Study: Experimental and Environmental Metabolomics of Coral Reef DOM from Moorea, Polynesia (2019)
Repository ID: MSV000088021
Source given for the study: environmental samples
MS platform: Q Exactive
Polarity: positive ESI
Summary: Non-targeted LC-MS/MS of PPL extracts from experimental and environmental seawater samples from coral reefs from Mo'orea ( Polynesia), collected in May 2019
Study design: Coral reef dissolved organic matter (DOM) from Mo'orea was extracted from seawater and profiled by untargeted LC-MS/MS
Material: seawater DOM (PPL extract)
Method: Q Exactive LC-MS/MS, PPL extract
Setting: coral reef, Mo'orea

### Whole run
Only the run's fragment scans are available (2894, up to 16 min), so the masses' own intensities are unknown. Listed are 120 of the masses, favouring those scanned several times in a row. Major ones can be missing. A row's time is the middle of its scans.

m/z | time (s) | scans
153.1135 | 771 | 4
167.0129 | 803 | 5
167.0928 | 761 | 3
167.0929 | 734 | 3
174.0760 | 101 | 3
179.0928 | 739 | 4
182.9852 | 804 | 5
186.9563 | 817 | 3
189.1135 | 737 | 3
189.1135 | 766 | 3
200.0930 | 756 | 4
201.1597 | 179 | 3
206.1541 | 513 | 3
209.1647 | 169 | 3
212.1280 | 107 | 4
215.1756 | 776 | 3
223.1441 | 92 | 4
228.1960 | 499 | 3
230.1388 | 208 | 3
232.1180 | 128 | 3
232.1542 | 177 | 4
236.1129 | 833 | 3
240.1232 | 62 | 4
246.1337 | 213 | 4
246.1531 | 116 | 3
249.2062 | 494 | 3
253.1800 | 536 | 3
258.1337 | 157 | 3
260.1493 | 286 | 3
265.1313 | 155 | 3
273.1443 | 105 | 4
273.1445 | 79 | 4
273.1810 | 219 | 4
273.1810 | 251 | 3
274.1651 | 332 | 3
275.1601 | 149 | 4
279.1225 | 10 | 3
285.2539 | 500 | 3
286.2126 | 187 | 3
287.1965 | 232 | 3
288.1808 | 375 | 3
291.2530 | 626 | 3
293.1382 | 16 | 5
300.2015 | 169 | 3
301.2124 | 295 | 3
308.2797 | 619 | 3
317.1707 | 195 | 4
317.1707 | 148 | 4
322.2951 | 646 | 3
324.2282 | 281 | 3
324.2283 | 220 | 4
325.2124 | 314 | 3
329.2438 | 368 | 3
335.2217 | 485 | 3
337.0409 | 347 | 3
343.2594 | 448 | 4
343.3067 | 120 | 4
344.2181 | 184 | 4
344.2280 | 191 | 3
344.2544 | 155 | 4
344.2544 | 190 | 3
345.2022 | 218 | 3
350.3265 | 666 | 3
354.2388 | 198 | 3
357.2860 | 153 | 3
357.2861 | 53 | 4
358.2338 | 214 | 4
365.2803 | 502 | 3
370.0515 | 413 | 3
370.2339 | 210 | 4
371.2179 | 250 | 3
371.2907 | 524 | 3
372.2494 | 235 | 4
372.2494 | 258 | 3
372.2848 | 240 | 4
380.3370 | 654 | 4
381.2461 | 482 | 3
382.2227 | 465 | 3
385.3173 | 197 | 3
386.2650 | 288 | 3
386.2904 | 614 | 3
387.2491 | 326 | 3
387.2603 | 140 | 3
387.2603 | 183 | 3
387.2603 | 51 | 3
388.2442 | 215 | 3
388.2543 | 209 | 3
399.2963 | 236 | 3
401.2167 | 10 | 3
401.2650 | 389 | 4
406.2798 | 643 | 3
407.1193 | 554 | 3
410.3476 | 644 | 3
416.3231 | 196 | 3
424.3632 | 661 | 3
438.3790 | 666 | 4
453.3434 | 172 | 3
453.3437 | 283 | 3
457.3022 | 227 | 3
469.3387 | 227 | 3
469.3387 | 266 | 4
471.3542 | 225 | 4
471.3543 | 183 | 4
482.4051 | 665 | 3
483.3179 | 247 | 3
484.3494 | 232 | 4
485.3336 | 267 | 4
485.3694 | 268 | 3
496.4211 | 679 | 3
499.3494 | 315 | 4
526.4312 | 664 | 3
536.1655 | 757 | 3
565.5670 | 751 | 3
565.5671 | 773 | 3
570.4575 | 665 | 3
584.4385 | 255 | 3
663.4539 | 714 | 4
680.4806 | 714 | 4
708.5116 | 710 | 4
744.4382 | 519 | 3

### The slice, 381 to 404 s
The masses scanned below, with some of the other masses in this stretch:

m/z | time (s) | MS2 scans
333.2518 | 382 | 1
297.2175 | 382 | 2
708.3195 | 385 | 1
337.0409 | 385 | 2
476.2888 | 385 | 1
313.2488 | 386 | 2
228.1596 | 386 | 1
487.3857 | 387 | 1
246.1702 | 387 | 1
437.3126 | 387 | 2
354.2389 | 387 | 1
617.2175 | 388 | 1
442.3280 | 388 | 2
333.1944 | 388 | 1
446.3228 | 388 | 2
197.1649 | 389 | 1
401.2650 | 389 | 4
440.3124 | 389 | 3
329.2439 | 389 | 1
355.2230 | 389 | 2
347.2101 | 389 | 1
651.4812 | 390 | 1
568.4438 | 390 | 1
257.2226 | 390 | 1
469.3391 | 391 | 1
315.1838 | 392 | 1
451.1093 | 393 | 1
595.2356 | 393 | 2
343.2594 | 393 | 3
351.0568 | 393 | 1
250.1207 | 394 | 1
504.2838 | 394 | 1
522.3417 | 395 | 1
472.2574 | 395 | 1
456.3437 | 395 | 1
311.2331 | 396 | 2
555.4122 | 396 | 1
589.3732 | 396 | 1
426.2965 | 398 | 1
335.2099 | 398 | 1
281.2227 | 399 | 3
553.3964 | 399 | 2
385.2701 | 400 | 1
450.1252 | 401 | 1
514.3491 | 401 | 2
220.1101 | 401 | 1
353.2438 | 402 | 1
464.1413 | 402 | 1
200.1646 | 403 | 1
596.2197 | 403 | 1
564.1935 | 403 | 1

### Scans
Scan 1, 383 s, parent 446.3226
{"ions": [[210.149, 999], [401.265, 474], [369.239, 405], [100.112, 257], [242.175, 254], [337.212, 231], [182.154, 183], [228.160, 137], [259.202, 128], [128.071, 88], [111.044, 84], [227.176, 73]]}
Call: Ion formula probably C22H44N3O6+. Another ion of the same compound would help confirm this.
Peaks:
100.112 C6H14N+
111.044 C6H7O2+
182.154 C11H20NO+
210.149 C12H20NO2+
227.176 C12H23N2O2+
228.160 C12H22NO3+
242.175 C13H24NO3+
259.202 C13H27N2O3+
369.239 C19H33N2O5+
401.265 C20H37N2O6+ (loss of C2H7N)

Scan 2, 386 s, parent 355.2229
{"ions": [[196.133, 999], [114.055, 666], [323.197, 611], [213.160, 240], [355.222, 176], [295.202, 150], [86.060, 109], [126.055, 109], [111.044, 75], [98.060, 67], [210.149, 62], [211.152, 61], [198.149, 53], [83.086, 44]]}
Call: C18H31N2O5+; most likely C18H30N2O5 as [M+H]+. No structure assigned.
Peaks:
83.086 C6H11+
86.060 C4H8NO+
98.060 C5H8NO+
111.044 C6H7O2+
114.055 C5H8NO2+
126.055 C6H8NO2+
196.133 C11H18NO2+
198.149 C11H20NO2+
210.149 C12H20NO2+
213.160 C11H21N2O2+
295.202 C16H27N2O3+ (loss of C2H4O2)
323.197 C17H27N2O4+ (loss of CH4O)
355.222 C18H31N2O5+ precursor

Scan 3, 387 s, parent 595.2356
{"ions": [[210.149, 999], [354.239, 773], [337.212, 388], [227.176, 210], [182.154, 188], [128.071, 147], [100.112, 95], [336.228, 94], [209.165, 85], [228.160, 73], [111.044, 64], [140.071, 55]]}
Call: Small ions: 140.071 C7H10NO2+, 111.044 C6H7O2+, 100.112 C6H14N+.

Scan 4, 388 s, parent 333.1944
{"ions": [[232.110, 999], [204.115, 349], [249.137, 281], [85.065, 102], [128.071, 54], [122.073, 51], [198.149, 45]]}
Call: Small ions: 85.065 C5H9O+.

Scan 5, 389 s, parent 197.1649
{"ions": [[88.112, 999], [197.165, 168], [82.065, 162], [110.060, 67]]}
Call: C11H21N2O+; most likely C11H20N2O as [M+H]+. No structure assigned.
Peaks:
82.065 C5H8N+
88.112 C5H14N+
110.060 C6H8NO+ (loss of C5H13N)
197.165 C11H21N2O+ precursor
Structure candidates for C11H20N2O [M+H]+, most likely first:
0.09 2-(but-2-ynylamino)-N-(3-methylbutyl)acetamide, CC#CCNCC(=O)NCCC(C)C
0.03 2-(but-3-ynylamino)-N-(3-methylbutyl)acetamide, C#CCCNCC(=O)NCCC(C)C
0.88 not listed

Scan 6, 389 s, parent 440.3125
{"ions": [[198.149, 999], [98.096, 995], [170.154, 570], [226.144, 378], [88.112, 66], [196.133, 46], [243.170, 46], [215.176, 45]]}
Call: Ion formula probably C23H42N3O5+.
Peaks:
88.112 C5H14N+
98.096 C6H12N+
170.154 C10H20NO+
196.133 C11H18NO2+
198.149 C11H20NO2+
215.176 C11H23N2O2+
226.144 C12H20NO3+
243.170 C12H23N2O3+

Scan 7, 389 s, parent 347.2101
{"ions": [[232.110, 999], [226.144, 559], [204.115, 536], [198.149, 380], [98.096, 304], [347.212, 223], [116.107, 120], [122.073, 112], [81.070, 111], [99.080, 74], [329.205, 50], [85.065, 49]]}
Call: Small ions: 116.107 C6H14NO+, 99.080 C6H11O+, 98.096 C6H12N+, 81.070 C6H9+.

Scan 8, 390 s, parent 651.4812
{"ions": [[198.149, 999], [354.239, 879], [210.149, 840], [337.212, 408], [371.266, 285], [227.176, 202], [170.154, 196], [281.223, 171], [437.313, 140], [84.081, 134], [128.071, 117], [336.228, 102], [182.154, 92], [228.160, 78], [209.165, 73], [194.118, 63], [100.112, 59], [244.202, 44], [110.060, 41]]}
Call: Small ions: 170.154 C10H20NO+, 100.112 C6H14N+, 84.081 C5H10N+.

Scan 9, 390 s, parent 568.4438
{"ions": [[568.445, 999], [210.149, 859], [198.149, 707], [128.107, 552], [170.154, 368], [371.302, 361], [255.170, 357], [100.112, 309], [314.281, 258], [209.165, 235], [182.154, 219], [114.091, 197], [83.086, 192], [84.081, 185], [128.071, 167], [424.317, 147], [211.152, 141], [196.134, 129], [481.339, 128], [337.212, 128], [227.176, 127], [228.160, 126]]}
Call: C30H58N5O5+; most likely C30H57N5O5 as [M+H]+. No structure assigned.
Peaks:
83.086 C6H11+
84.081 C5H10N+
100.112 C6H14N+
114.091 C6H12NO+
128.107 C7H14NO+
170.154 C10H20NO+
182.154 C11H20NO+
196.134 C11H18NO2+
198.149 C11H20NO2+
209.165 C12H21N2O+
210.149 C12H20NO2+
227.176 C12H23N2O2+
228.160 C12H22NO3+
255.170 C13H23N2O3+
314.281 C17H36N3O2+
337.212 C18H29N2O4+
371.302 C19H39N4O3+
424.317 C23H42N3O4+
481.339 C25H45N4O5+ (loss of C5H13N)
568.445 C30H58N5O5+ precursor

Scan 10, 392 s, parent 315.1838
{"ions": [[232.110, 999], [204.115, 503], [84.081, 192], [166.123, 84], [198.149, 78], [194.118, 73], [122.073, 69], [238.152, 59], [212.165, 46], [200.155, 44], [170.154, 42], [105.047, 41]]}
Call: Small ions: 166.123 C10H16NO+, 84.081 C5H10N+.

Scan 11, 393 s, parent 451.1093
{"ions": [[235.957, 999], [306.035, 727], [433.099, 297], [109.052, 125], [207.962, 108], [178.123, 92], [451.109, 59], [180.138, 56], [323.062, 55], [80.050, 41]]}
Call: Losses from the precursor: H2O to 433.099. Tentative formulas, best first: C21H24ClN2O5S+ 0.56. Top candidate: [M+H]+ of C21H23ClN2O5S. Assuming C21H24ClN2O5S+: assigned product ions: 433.099 C21H22ClN2O4S+, 323.062 C15H16ClN2O2S+, 306.035 C15H13ClNO2S+, 180.138 C11H18NO+, 178.123 C11H16NO+, 109.052 C3H10ClN2+, 80.050 C5H6N+.

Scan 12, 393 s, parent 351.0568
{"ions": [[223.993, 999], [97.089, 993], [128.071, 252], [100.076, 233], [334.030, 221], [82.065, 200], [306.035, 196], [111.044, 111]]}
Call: Losses from the precursor: NH3 to 334.030, CH3NO to 306.035. Tentative formulas, best first: C16H16ClN2O3S+ 0.54; C13H11N4O8+ 0.42. Top candidate: [M+H]+ of C16H15ClN2O3S. Assuming C16H16ClN2O3S+: fragments: 334.030 C16H13ClNO3S+, 306.035 C15H13ClNO2S+, 223.993 C10H7ClNOS+, 111.044 C6H7O2+, 100.076 C5H10NO+, 82.065 C5H8N+.

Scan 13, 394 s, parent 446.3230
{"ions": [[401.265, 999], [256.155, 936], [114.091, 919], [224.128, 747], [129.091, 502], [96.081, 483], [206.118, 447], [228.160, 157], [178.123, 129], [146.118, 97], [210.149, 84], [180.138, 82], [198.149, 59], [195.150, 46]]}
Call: Ion formula probably C22H44N3O6+.
Peaks:
96.081 C6H10N+
114.091 C6H12NO+
129.091 C7H13O2+
146.118 C7H16NO2+
178.123 C11H16NO+
180.138 C11H18NO+
195.150 C11H19N2O+
198.149 C11H20NO2+
206.118 C12H16NO2+
210.149 C12H20NO2+
224.128 C12H18NO3+
228.160 C12H22NO3+
256.155 C13H22NO4+
401.265 C20H37N2O6+ (loss of C2H7N)

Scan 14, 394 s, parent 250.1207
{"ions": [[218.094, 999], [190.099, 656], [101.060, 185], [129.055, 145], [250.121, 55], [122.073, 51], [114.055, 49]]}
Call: C11H21ClNO3+; most likely C11H20ClNO3 as [M+H]+. No structure assigned. Likely class: Fatty Acyls.
Peaks:
101.060 C5H9O2+
114.055 C5H8NO2+
122.073 C5H13ClN+
129.055 C6H9O3+
190.099 C9H17ClNO+ (loss of C2H4O2)
218.094 C10H17ClNO2+ (loss of CH4O)
250.121 C11H21ClNO3+ precursor

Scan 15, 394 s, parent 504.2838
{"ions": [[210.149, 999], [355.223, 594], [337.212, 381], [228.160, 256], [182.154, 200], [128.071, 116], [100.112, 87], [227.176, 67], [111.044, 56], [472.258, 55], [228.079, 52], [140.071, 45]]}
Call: Small ions: 111.044 C6H7O2+, 100.112 C6H14N+.

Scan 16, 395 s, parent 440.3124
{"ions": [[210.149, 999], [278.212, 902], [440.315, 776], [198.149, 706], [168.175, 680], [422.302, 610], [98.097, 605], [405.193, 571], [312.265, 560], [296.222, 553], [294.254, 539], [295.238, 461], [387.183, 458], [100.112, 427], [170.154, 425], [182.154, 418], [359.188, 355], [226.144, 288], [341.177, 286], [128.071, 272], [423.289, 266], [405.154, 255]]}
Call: Ion formula probably C23H42N3O5+.
Peaks:
98.097 C6H12N+
100.112 C6H14N+
168.175 C11H22N+
170.154 C10H20NO+
182.154 C11H20NO+
198.149 C11H20NO2+
210.149 C12H20NO2+
226.144 C12H20NO3+
278.212 C17H28NO2+
294.254 C17H32N3O+
295.238 C17H31N2O2+
296.222 C17H30NO3+
312.265 C17H34N3O2+
422.302 C23H40N3O4+ (loss of H2O)
440.315 C23H42N3O5+ precursor

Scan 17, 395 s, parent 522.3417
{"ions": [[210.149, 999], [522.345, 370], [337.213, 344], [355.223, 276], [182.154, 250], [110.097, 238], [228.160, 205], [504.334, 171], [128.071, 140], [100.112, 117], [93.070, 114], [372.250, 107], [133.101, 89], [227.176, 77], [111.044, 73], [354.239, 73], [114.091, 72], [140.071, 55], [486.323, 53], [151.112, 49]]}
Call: C29H48NO7+; most likely C29H47NO7 as [M+H]+. No structure assigned. This scan alone may not settle the call.
Peaks:
93.070 C7H9+
100.112 C6H14N+
110.097 C7H12N+
111.044 C6H7O2+
114.091 C6H12NO+
133.101 C10H13+
140.071 C7H10NO2+
151.112 C10H15O+
182.154 C11H20NO+
210.149 C12H20NO2+
228.160 C12H22NO3+
486.323 C29H44NO5+ (loss of 2 H2O)
504.334 C29H46NO6+ (loss of H2O)
522.345 C29H48NO7+ precursor

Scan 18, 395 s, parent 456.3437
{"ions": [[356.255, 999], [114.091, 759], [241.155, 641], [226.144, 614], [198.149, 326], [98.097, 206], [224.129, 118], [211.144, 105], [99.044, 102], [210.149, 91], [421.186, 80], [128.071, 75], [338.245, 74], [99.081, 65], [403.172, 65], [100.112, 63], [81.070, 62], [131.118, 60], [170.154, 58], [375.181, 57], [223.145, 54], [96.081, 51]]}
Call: Small ions: 170.154 C10H20NO+, 131.118 C6H15N2O+, 114.091 C6H12NO+, 100.112 C6H14N+, 99.081 C6H11O+, 99.044 C5H7O2+, 98.097 C6H12N+, 96.081 C6H10N+, 81.070 C6H9+. Tentative formulas, best first: C24H46N3O5+ 0.49.

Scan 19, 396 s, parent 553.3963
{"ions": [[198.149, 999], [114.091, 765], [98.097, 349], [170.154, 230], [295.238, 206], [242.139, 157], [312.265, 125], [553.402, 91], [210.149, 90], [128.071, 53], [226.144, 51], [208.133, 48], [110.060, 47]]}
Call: Tentative formulas, best first: C29H53N4O6+ 0.74. Top candidate: [M+H]+ of C29H52N4O6. Assuming C29H53N4O6+: assigned product ions: 312.265 C17H34N3O2+, 295.238 C17H31N2O2+, 242.139 C12H20NO4+, 226.144 C12H20NO3+, 210.149 C12H20NO2+, 208.133 C12H18NO2+, 198.149 C11H20NO2+, 170.154 C10H20NO+, 114.091 C6H12NO+, 110.060 C6H8NO+, 98.097 C6H12N+.

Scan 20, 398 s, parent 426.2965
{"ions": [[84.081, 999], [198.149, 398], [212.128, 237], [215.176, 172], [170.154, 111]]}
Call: Ion formula probably C22H40N3O5+. Another ion of the same compound would help confirm this.
Peaks:
84.081 C5H10N+
170.154 C10H20NO+
198.149 C11H20NO2+
212.128 C11H18NO3+
215.176 C11H23N2O2+

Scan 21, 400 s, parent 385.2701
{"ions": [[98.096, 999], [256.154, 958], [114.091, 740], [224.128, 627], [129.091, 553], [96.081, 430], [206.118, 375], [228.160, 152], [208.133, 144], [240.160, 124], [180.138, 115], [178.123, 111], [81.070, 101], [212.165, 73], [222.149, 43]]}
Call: Composition C20H37N2O5+; not identified further.
Peaks:
81.070 C6H9+
96.081 C6H10N+
98.096 C6H12N+
114.091 C6H12NO+
129.091 C7H13O2+
178.123 C11H16NO+
180.138 C11H18NO+
206.118 C12H16NO2+
208.133 C12H18NO2+
212.165 C12H22NO2+
222.149 C13H20NO2+
224.128 C12H18NO3+
228.160 C12H22NO3+
240.160 C13H22NO3+
256.154 C13H22NO4+

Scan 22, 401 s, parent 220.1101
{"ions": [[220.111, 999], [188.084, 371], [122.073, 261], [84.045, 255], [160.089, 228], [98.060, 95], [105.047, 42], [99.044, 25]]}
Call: Losses from the precursor: CH4O to 188.084, C2H4O2 to 160.089. Small ions: 99.044 C5H7O2+, 98.060 C5H8NO+, 84.045 C4H6NO+.

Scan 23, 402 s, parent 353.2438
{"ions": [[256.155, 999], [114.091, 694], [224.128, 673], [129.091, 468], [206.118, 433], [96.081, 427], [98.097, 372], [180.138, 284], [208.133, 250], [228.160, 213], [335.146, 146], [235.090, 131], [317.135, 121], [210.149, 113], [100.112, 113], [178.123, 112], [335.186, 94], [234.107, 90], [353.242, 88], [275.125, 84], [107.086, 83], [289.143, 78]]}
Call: Ion formula probably C19H33N2O4+.
Peaks:
96.081 C6H10N+
98.097 C6H12N+
100.112 C6H14N+
107.086 C8H11+
114.091 C6H12NO+
129.091 C7H13O2+
178.123 C11H16NO+
180.138 C11H18NO+
206.118 C12H16NO2+
208.133 C12H18NO2+
210.149 C12H20NO2+
224.128 C12H18NO3+
228.160 C12H22NO3+
256.155 C13H22NO4+ (loss of C6H11N)
353.242 C19H33N2O4+ precursor

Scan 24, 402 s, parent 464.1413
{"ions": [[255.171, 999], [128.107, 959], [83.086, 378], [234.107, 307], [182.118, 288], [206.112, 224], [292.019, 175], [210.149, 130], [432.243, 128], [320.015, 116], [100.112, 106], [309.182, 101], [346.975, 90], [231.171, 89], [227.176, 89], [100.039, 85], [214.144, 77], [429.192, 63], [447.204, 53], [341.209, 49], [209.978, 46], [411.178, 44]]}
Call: Small ions: 128.107 C7H14NO+, 100.112 C6H14N+, 100.039 C4H6NO2+, 83.086 C6H11+.

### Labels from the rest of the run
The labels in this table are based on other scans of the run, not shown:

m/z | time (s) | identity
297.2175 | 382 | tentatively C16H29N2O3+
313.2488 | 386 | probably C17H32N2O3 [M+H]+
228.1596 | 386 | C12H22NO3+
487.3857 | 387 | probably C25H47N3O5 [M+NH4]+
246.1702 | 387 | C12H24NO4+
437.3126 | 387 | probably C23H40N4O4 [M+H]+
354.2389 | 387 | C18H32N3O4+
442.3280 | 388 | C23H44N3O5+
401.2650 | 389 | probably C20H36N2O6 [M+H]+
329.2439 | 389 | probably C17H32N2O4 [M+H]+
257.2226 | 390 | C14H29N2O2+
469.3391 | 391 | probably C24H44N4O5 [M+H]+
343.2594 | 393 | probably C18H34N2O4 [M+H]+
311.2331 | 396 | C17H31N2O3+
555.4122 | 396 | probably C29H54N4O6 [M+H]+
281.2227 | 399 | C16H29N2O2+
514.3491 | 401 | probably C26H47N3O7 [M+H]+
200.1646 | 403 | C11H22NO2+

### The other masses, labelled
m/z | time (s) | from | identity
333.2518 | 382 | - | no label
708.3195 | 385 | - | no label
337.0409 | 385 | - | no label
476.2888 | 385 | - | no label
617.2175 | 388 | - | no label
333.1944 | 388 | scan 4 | no label
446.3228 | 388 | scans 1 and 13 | tentatively C22H44N3O6+
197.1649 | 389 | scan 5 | probably C11H20N2O [M+H]+
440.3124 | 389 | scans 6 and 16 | tentatively C23H42N3O5+
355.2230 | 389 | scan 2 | probably C18H30N2O5 [M+H]+
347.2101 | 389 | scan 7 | no label
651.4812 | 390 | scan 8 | no label
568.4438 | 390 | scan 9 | probably C30H57N5O5 [M+H]+
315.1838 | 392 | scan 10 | no label
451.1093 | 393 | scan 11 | no label
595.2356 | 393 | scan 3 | no label
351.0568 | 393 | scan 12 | no label
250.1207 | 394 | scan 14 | probably C11H20ClNO3 [M+H]+
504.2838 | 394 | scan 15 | no label
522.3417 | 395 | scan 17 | probably C29H47NO7 [M+H]+
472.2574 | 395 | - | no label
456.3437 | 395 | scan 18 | no label
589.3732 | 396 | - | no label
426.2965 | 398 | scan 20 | tentatively C22H40N3O5+
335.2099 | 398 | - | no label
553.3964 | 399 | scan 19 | no label
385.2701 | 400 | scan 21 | C20H37N2O5+
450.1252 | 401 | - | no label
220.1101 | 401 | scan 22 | no label
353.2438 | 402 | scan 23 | tentatively C19H33N2O4+
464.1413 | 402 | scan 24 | no label
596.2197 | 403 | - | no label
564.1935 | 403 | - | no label